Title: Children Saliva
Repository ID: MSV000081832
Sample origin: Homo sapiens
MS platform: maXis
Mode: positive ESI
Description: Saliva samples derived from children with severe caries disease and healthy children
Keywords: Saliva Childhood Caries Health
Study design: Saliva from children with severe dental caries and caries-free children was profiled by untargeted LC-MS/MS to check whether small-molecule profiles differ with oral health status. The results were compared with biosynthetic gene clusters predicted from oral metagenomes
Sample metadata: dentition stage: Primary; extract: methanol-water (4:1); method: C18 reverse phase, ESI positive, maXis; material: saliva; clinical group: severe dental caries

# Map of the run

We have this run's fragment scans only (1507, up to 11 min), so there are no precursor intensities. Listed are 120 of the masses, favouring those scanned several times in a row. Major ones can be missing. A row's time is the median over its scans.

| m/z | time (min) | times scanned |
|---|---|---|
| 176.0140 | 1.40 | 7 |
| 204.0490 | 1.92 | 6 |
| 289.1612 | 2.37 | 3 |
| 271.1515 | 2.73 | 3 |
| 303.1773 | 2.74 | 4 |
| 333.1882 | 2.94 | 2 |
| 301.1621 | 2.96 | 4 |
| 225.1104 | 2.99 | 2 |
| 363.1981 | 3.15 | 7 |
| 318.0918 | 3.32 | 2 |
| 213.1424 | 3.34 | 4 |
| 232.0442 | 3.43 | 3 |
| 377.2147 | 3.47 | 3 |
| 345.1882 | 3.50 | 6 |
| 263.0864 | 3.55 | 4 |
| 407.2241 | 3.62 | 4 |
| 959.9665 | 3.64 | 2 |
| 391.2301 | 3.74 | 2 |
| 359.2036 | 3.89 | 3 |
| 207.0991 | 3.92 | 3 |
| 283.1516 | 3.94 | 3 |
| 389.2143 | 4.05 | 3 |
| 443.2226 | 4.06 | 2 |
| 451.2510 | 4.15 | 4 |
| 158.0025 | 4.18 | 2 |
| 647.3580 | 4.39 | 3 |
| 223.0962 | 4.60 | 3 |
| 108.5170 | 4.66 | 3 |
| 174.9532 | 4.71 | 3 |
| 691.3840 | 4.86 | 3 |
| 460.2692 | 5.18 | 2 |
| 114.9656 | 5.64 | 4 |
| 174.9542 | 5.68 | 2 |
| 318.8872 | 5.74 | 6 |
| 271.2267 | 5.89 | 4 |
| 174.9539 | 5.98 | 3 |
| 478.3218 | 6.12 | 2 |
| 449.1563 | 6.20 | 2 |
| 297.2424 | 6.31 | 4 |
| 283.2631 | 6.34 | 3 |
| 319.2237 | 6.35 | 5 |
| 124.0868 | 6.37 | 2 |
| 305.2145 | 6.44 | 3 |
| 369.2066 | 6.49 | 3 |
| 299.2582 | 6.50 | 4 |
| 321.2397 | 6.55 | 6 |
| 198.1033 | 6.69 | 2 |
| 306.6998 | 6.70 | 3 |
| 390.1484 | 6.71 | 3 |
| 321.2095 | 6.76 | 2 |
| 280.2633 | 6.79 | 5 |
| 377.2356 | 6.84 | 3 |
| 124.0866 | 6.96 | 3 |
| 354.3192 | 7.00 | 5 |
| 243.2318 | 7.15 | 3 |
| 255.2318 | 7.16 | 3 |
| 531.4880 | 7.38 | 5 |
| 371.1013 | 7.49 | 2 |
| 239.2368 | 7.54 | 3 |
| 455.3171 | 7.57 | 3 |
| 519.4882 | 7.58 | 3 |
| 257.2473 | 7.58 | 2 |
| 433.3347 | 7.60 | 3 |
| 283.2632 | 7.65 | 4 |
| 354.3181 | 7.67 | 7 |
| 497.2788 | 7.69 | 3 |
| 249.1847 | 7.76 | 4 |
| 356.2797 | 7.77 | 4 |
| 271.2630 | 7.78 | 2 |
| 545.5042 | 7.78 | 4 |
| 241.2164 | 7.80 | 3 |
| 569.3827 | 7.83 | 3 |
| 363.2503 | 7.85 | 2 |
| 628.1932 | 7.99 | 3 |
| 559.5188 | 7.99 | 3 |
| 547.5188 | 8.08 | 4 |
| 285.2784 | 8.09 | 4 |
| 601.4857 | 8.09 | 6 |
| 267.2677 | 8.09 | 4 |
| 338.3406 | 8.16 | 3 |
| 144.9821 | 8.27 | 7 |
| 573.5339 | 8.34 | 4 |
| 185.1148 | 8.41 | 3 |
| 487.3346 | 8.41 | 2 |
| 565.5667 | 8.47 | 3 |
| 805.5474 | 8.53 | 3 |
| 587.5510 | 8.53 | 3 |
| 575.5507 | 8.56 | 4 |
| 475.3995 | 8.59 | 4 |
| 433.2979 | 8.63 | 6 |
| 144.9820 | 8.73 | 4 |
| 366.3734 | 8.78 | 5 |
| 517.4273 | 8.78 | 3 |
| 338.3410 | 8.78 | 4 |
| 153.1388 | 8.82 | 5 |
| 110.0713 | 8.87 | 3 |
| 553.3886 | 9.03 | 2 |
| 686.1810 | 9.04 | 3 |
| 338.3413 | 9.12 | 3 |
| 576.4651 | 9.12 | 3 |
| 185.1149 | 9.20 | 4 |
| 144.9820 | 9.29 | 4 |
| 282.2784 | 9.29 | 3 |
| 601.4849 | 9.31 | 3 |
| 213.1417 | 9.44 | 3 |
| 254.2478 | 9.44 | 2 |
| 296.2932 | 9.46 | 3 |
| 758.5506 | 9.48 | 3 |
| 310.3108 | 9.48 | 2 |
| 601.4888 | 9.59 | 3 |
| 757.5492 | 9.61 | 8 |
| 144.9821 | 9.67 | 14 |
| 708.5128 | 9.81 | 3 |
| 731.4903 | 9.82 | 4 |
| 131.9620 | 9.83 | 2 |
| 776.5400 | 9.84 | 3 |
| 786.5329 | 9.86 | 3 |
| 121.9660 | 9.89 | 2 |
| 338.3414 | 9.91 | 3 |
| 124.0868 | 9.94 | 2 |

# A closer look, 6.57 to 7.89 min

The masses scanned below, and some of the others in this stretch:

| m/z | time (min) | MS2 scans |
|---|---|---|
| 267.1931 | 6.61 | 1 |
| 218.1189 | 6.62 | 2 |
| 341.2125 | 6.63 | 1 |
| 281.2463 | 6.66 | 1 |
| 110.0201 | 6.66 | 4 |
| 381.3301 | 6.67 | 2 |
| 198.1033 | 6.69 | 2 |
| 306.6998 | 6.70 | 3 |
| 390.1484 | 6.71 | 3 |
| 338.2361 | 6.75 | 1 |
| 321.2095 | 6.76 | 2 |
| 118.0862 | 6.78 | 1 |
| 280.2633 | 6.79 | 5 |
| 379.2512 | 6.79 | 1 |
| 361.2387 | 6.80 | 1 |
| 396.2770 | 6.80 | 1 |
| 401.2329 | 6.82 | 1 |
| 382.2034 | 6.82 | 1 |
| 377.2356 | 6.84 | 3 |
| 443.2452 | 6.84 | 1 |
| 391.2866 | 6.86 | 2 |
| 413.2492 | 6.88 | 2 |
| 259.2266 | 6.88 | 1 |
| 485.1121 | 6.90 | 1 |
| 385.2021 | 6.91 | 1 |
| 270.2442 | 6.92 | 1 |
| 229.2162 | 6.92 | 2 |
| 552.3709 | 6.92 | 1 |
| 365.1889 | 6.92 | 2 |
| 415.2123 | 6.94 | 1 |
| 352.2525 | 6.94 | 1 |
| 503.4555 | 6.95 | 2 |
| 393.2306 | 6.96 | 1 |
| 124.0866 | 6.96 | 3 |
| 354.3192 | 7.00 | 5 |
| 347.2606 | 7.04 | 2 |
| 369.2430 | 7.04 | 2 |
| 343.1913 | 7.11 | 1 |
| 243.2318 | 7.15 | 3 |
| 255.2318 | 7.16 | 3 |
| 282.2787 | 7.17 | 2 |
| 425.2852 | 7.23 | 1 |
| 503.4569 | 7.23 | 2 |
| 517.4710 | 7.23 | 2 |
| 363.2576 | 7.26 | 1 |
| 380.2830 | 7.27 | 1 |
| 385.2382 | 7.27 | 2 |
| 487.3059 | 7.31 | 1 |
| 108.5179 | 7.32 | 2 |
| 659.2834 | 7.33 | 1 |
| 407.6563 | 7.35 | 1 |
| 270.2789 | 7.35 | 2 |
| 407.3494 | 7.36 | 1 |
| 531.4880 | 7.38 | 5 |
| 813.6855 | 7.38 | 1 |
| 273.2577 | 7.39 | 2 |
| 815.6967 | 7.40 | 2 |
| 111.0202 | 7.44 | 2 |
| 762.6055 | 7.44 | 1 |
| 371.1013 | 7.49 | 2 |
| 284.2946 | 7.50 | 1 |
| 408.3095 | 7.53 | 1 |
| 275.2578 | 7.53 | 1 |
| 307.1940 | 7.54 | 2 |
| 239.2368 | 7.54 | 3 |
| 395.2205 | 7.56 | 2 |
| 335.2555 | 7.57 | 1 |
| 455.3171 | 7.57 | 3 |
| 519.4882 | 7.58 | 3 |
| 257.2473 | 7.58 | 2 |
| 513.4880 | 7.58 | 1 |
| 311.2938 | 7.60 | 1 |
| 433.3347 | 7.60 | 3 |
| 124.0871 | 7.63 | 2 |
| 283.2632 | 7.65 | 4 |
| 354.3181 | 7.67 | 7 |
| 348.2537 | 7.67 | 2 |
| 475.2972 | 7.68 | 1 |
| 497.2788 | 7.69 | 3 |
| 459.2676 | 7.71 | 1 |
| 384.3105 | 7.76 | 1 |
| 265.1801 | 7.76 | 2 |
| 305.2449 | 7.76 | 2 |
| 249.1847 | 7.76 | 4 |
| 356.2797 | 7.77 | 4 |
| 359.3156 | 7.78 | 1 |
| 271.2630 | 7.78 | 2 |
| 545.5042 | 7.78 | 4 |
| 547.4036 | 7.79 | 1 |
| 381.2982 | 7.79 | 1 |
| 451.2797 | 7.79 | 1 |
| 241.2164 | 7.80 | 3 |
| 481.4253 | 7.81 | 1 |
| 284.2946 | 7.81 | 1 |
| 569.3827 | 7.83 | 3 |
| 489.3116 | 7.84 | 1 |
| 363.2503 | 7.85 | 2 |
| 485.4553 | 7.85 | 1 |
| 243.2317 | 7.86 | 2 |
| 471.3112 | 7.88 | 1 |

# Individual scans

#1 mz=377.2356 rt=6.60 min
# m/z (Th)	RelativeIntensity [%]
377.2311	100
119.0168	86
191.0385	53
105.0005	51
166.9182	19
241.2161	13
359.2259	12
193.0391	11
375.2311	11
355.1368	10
Precursor loses H2O to 359.2259. No confident formula. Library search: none.

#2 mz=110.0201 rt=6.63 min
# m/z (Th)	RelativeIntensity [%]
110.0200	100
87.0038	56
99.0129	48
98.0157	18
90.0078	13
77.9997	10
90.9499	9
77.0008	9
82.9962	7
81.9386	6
Reads as inorganic or metal-containing ion. This scan alone may not settle the call.

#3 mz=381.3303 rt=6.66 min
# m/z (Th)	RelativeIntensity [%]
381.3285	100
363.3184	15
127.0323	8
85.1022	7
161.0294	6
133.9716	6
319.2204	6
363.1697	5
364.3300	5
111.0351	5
Precursor loses H2O to 363.3184. No confident formula. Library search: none.

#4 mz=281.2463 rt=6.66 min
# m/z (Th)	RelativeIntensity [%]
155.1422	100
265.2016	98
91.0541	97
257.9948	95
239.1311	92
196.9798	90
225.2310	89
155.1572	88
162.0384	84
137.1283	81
Best ion formula, uncertain: C18H33O2+. This scan alone may not settle the call.

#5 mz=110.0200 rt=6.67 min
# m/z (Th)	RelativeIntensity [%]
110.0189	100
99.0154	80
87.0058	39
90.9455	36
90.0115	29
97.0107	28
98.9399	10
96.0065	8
Reads as inorganic or metal-containing ion. This scan alone may not settle the call.

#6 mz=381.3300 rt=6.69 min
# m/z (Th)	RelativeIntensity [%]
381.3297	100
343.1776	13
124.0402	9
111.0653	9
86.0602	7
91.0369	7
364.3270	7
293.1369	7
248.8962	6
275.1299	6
No confident formula. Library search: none.

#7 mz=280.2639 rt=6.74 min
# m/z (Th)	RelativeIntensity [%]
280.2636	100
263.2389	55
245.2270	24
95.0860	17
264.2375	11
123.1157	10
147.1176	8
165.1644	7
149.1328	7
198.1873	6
Composition C18H34NO+; not identified further.
Peaks: m/z 280.2636 C18H34NO+ precursor; m/z 245.2270 C18H29+; m/z 165.1644 C12H21+; m/z 149.1328 C11H17+; m/z 147.1176 C11H15+; m/z 123.1157 C9H15+; m/z 95.0860 C7H11+

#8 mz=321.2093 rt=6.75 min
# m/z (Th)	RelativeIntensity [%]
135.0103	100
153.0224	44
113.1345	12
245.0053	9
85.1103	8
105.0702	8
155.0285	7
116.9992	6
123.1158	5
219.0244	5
Best ion formula, uncertain: C16H33O4S+.
Candidates for C16H32O4S [M+H]+, with the chance of each: 4-dodecylsulfonylbutanoic acid, CCCCCCCCCCCCS(=O)(=O)CCCC(=O)O 16%; 3-dodecylsulfonyl-2-methylpropanoic acid, CCCCCCCCCCCCS(=O)(=O)CC(C)C(=O)O 10%; something else 74%
Peaks: m/z 153.0224 C4H9O4S+; m/z 135.0103 C4H7O3S+; m/z 123.1158 C9H15+; m/z 105.0702 C8H9+

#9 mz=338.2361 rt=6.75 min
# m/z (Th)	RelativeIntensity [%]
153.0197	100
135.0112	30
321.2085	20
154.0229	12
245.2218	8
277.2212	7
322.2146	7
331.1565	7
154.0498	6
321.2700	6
Best ion formula, uncertain: C16H36NO4S+. This scan alone may not settle the call.

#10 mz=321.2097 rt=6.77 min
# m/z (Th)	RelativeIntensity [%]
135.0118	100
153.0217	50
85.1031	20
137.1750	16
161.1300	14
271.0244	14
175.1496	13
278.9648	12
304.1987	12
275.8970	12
Best ion formula, uncertain: C16H33O4S+.

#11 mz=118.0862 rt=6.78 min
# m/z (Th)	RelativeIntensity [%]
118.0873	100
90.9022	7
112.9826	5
Best ion formula, uncertain: C5H12NO2+. This scan alone may not settle the call.

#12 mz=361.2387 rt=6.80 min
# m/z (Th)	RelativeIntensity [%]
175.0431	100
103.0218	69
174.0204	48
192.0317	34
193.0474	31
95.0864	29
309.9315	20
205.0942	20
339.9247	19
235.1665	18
Composition C22H33O4+; not identified further. This scan alone may not settle the call. Some main peaks are unassigned, so the spectrum may be mixed.

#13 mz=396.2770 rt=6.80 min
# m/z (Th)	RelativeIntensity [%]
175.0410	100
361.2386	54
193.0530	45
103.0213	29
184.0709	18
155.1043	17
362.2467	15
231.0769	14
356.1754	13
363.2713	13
Best ion formula, uncertain: C22H38NO5+. This scan alone may not settle the call.

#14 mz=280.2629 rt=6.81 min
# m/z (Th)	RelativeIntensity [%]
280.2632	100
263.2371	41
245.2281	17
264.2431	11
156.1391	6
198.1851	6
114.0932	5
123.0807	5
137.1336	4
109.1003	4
Likely the lipid FA 18:2 amide (C18H33NO, [M+H]+).
Peaks: m/z 280.2632 C18H34NO+ precursor; m/z 263.2371 C18H31O+; m/z 198.1851 C12H24NO+; m/z 156.1391 C9H18NO+; m/z 123.0807 C8H11O+; m/z 109.1003 C8H13+

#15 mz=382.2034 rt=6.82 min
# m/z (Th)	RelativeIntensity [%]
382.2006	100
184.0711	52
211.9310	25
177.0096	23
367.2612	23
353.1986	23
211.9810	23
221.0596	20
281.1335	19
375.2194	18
No confident formula. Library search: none.

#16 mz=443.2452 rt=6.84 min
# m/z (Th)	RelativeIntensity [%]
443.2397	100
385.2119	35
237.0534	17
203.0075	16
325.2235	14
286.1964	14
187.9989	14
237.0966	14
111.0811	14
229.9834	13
No confident formula. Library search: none.

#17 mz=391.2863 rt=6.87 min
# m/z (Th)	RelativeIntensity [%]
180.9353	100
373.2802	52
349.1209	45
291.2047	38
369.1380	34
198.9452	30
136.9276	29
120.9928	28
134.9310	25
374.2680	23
No confident formula. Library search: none.

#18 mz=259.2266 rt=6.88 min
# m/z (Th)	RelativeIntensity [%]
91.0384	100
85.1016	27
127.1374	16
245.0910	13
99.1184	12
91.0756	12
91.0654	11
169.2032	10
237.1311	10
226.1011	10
Ion C15H31O3+, likely [M+H]+ of C15H30O3; structure open.
Peaks: m/z 91.0756 C4H11O2+; m/z 91.0384 C3H7O3+; m/z 85.1016 C6H13+

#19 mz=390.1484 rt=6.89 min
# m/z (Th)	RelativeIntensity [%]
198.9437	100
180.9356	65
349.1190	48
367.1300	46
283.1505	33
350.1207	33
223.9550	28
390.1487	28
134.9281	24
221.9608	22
No confident formula. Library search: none.

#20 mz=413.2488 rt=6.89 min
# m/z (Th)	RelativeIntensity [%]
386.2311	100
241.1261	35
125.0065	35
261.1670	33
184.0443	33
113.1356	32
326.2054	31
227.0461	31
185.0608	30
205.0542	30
No confident formula. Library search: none.

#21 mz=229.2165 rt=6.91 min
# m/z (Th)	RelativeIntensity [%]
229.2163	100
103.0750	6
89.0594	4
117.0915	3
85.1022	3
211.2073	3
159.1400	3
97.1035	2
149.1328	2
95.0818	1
Composition C14H29O2+; not identified further.

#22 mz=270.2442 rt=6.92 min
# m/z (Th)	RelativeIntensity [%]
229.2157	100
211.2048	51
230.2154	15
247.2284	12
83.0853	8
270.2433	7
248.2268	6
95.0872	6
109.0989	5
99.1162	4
Best ion formula, uncertain: C16H32NO2+.
Peaks: m/z 270.2433 C16H32NO2+ precursor; m/z 229.2157 C14H29O2+; m/z 211.2048 C14H27O+; m/z 99.1162 C7H15+; m/z 83.0853 C6H11+

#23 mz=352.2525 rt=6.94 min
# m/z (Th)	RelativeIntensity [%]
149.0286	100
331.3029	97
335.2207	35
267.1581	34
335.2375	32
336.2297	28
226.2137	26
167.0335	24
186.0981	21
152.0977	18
Best ion formula, uncertain: C17H38NO4S+.

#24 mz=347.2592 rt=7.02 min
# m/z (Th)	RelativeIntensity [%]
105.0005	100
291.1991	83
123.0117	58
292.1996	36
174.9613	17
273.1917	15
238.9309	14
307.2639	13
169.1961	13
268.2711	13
Best ion formula, uncertain: C22H35O3+. Some main peaks are unassigned, so the spectrum may be mixed.

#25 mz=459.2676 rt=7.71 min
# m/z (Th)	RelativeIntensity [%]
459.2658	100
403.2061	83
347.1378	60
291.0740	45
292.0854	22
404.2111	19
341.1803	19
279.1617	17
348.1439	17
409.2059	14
Precursor loses C4H8 to 403.2061. No confident formula. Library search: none.

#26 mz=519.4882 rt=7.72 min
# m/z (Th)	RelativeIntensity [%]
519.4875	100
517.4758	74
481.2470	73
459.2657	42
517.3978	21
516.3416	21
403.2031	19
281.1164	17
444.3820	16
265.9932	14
Best ion formula, uncertain: C33H63N2O2+. This scan alone may not settle the call. Some main peaks are unassigned, so the spectrum may be mixed.

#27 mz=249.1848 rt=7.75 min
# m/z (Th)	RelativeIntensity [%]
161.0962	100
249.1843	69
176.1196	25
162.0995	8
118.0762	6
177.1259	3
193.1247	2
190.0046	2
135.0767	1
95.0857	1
Ion C16H25O2+, likely [M+H]+ of C16H24O2; structure open.
Peaks: m/z 249.1843 C16H25O2+ precursor; m/z 176.1196 C12H16O+•; m/z 161.0962 C11H13O+

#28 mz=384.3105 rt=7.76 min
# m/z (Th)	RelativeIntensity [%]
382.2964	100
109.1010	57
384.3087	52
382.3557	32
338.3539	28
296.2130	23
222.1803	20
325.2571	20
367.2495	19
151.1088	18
Best ion formula, uncertain: C22H42NO4+. This scan alone may not settle the call.

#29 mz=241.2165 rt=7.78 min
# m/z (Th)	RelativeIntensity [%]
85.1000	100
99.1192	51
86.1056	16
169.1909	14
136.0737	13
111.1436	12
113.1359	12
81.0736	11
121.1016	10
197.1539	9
Best ion formula, uncertain: C15H29O2+. This scan alone may not settle the call. Some main peaks are unassigned, so the spectrum may be mixed.

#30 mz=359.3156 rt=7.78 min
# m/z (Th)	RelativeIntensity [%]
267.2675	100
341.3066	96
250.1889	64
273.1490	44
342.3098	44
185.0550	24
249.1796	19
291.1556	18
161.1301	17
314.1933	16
Ion C21H43O4+, likely [M+H]+ of C21H42O4; structure open.

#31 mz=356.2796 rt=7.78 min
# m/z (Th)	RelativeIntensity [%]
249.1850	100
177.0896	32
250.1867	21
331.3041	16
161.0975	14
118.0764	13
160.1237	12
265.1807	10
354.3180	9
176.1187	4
Best ion formula, uncertain: C20H38NO4+. This scan alone may not settle the call. Some main peaks are unassigned, so the spectrum may be mixed.

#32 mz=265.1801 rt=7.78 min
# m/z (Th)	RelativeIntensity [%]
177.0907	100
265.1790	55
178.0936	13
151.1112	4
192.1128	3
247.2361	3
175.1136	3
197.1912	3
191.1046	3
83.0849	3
Best ion formula, uncertain: C16H25O3+. This scan alone may not settle the call.
Peaks: m/z 265.1790 C16H25O3+ precursor; m/z 177.0907 C11H13O2+

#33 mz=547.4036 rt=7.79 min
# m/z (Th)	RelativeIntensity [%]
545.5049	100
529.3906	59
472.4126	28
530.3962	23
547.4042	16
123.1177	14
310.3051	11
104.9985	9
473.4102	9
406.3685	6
Ion C30H59O6S+, likely [M+H]+ of C30H58O6S; structure open.
Peaks: m/z 547.4042 C30H59O6S+ precursor; m/z 529.3906 C30H57O5S+; m/z 123.1177 C9H15+

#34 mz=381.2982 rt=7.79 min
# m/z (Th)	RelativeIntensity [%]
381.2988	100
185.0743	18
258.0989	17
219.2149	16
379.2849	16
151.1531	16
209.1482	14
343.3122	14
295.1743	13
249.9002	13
Appears at about the same time as scan 30, and the two masses fit one molecule, C21H42O4, as [M+H]+ there and [M+Na]+ here. That would make the ion C21H42NaO4+.

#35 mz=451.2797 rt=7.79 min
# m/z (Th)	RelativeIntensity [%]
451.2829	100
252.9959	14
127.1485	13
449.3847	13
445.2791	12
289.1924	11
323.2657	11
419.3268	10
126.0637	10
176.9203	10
No confident formula. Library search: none.

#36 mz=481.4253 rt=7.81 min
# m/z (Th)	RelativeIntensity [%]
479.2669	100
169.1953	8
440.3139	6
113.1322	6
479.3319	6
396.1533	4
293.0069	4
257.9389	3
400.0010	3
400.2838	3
Composition C30H57O4+; not identified further. This scan alone may not settle the call. Some main peaks are unassigned, so the spectrum may be mixed.

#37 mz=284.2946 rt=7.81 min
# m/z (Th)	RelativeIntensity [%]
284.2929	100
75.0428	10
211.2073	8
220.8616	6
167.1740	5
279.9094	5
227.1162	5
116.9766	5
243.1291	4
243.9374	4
Best ion formula, uncertain: C18H38NO+.

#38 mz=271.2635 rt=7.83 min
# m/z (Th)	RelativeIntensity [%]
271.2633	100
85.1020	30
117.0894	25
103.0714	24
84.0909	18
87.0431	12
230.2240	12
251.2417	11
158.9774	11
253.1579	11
Ion C17H35O2+, likely [M+H]+ of C17H34O2; structure open.

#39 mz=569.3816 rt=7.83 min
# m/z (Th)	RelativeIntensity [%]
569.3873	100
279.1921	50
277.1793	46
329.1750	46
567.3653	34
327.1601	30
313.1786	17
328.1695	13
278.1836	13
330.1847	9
Elutes with scan 33, and together they fit one molecule, C30H58O6S, as [M+H]+ there and [M+Na]+ here. Without that clue: Best ion formula, uncertain: C35H53O6+. This scan alone may not settle the call.

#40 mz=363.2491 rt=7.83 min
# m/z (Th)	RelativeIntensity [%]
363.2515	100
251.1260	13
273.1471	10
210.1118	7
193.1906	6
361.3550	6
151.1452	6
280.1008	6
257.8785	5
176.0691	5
Best ion formula, uncertain: C20H36NaO4+. This scan alone may not settle the call.

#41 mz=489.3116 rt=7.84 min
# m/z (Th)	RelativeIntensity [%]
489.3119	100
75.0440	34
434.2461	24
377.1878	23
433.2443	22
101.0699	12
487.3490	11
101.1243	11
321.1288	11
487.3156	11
Best ion formula, uncertain: C29H46O4P+. This scan alone may not settle the call.

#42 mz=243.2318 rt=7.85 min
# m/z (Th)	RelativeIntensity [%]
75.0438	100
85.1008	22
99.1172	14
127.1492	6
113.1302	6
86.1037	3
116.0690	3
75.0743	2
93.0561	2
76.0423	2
Ion C15H31O2+, likely [M+H]+ of C15H30O2; structure open. This scan alone may not settle the call.
Candidates for C15H30O2 [M+H]+, with the chance of each: Dodecyl propionate, CCCCCCCCCCCCOC(=O)CC 20%; 10-methylundecyl propanoate, CCC(=O)OCCCCCCCCCC(C)C 3%; something else 77%
Peaks: m/z 127.1492 C9H19+; m/z 99.1172 C7H15+; m/z 85.1008 C6H13+; m/z 75.0438 C3H7O2+

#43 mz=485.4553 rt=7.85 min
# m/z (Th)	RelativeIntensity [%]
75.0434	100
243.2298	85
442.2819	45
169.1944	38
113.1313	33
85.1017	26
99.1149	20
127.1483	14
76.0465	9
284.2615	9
Elutes with scan 42, and together they fit one molecule, C15H30O2, as [M+H]+ there and [2M+H]+ here. The ion is then C30H61O4+.
Peaks: m/z 169.1944 C12H25+; m/z 127.1483 C9H19+; m/z 113.1313 C8H17+; m/z 85.1017 C6H13+; m/z 75.0434 C3H7O2+

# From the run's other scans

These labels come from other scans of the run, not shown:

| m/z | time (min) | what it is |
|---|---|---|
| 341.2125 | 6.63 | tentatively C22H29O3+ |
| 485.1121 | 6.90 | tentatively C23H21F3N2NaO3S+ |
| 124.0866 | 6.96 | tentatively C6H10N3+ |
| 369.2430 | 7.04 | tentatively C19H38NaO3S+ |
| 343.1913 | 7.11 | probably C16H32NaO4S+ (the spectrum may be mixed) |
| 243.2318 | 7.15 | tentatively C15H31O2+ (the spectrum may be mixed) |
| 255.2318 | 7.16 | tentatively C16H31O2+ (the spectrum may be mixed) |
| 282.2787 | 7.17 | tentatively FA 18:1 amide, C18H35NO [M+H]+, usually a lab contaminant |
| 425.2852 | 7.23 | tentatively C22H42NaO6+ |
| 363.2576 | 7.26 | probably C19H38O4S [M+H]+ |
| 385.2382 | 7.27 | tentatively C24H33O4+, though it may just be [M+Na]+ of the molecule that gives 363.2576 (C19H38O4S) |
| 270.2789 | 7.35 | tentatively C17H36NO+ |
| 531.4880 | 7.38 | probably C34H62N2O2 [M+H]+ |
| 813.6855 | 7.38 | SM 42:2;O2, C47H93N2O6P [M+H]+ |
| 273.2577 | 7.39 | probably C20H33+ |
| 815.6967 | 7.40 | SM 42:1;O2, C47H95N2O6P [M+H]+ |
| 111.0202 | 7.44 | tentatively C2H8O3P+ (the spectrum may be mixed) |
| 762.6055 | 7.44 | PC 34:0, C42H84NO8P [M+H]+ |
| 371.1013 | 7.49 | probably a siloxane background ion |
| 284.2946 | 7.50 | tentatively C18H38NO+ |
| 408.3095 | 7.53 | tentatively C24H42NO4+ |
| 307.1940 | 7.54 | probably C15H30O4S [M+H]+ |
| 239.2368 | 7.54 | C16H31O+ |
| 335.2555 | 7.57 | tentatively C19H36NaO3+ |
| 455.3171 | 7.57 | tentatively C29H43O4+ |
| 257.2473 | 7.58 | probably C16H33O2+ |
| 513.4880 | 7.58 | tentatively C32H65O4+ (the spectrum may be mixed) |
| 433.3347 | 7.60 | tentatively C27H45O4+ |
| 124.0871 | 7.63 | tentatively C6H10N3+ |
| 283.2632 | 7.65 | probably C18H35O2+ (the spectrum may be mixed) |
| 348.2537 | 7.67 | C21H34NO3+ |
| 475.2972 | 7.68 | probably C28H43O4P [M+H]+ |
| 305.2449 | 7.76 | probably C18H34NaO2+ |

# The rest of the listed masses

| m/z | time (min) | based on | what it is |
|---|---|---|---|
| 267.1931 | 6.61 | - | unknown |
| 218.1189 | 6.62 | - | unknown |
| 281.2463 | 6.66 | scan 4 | tentatively C18H33O2+ |
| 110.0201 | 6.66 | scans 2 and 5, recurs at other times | probably an inorganic or metal-containing ion (perhaps background, or a peak's tail) |
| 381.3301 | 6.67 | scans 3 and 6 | unknown |
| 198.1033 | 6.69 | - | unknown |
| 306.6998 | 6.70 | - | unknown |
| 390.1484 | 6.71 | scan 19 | unknown |
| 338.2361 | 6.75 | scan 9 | tentatively C16H36NO4S+ |
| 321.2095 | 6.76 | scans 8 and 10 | tentatively C16H33O4S+ |
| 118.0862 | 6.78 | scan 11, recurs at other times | tentatively C5H12NO2+ (perhaps background, or a peak's tail) |
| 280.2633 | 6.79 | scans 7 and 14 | likely FA 18:2 amide, C18H33NO [M+H]+ |
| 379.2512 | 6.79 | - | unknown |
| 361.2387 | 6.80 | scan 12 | probably C22H33O4+ (the spectrum may be mixed) |
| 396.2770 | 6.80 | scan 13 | tentatively C22H38NO5+ |
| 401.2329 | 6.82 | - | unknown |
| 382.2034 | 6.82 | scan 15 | unknown |
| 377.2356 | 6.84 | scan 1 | unknown |
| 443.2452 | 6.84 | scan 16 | unknown |
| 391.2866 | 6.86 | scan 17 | unknown |
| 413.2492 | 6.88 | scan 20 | unknown |
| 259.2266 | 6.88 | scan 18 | probably C15H30O3 [M+H]+ |
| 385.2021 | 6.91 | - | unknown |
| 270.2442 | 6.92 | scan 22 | tentatively C16H32NO2+ |
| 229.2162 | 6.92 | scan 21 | probably C14H29O2+ |
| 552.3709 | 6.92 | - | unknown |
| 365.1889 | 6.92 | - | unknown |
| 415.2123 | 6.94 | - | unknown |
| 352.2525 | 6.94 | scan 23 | tentatively C17H38NO4S+ |
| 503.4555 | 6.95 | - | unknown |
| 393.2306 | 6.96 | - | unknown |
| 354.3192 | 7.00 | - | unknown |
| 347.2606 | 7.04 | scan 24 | tentatively C22H35O3+ (the spectrum may be mixed) |
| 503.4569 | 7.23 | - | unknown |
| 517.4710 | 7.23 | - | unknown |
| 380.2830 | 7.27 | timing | probably [M+NH4]+ of the molecule that gives 363.2576 (C19H38O4S) |
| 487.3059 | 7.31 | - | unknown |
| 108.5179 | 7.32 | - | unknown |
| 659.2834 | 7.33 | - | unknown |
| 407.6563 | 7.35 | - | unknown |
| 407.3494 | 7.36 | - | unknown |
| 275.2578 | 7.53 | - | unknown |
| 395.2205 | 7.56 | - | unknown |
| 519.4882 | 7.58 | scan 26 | tentatively C33H63N2O2+ (the spectrum may be mixed) |
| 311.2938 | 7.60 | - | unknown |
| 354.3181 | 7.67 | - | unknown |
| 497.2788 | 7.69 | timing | probably [M+Na]+ of the molecule that gives 475.2972 (C28H43O4P) |
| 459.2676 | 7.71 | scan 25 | unknown |
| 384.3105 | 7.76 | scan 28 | tentatively C22H42NO4+ |
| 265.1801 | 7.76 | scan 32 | tentatively C16H25O3+ |
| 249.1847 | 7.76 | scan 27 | probably C16H24O2 [M+H]+ |
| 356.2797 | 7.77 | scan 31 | tentatively C20H38NO4+ (the spectrum may be mixed) |
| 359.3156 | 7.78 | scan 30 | probably C21H42O4 [M+H]+ |
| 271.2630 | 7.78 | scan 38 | probably C17H34O2 [M+H]+ |
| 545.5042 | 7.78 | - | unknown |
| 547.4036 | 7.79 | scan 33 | probably C30H58O6S [M+H]+ |
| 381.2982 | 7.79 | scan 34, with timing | probably [M+Na]+ of the molecule that gives 359.3156 (C21H42O4) |
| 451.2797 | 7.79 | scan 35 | unknown |
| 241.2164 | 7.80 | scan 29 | tentatively C15H29O2+ (the spectrum may be mixed) |
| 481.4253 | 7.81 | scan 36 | probably C30H57O4+ (the spectrum may be mixed) |
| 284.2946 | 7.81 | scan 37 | tentatively C18H38NO+ |
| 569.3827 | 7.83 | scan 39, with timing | tentatively C35H53O6+, though it may just be [M+Na]+ of the molecule that gives 547.4036 (C30H58O6S) |
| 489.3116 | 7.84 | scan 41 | tentatively C29H46O4P+ |
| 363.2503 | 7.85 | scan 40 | tentatively C20H36NaO4+ |
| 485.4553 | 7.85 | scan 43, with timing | probably [2M+H]+ of the molecule that gives 243.2317 (C15H30O2) |
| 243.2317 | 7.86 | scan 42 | probably C15H30O2 [M+H]+ |
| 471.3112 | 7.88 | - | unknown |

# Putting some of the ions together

- At 7.26 min, 2 masses probably come from one molecule, C19H38O4S: 363.2576 [M+H]+ and 380.2830 [M+NH4]+.
- At 7.68 min, 2 masses probably come from one molecule, C28H43O4P: 475.2972 [M+H]+ and 497.2788 [M+Na]+.
- At 7.78 min, 2 masses probably come from one molecule, C21H42O4: 359.3156 [M+H]+ and 381.2982 [M+Na]+.
- At 7.86 min, 2 masses probably come from one molecule, C15H30O2: 243.2317 [M+H]+ and 485.4553 [2M+H]+.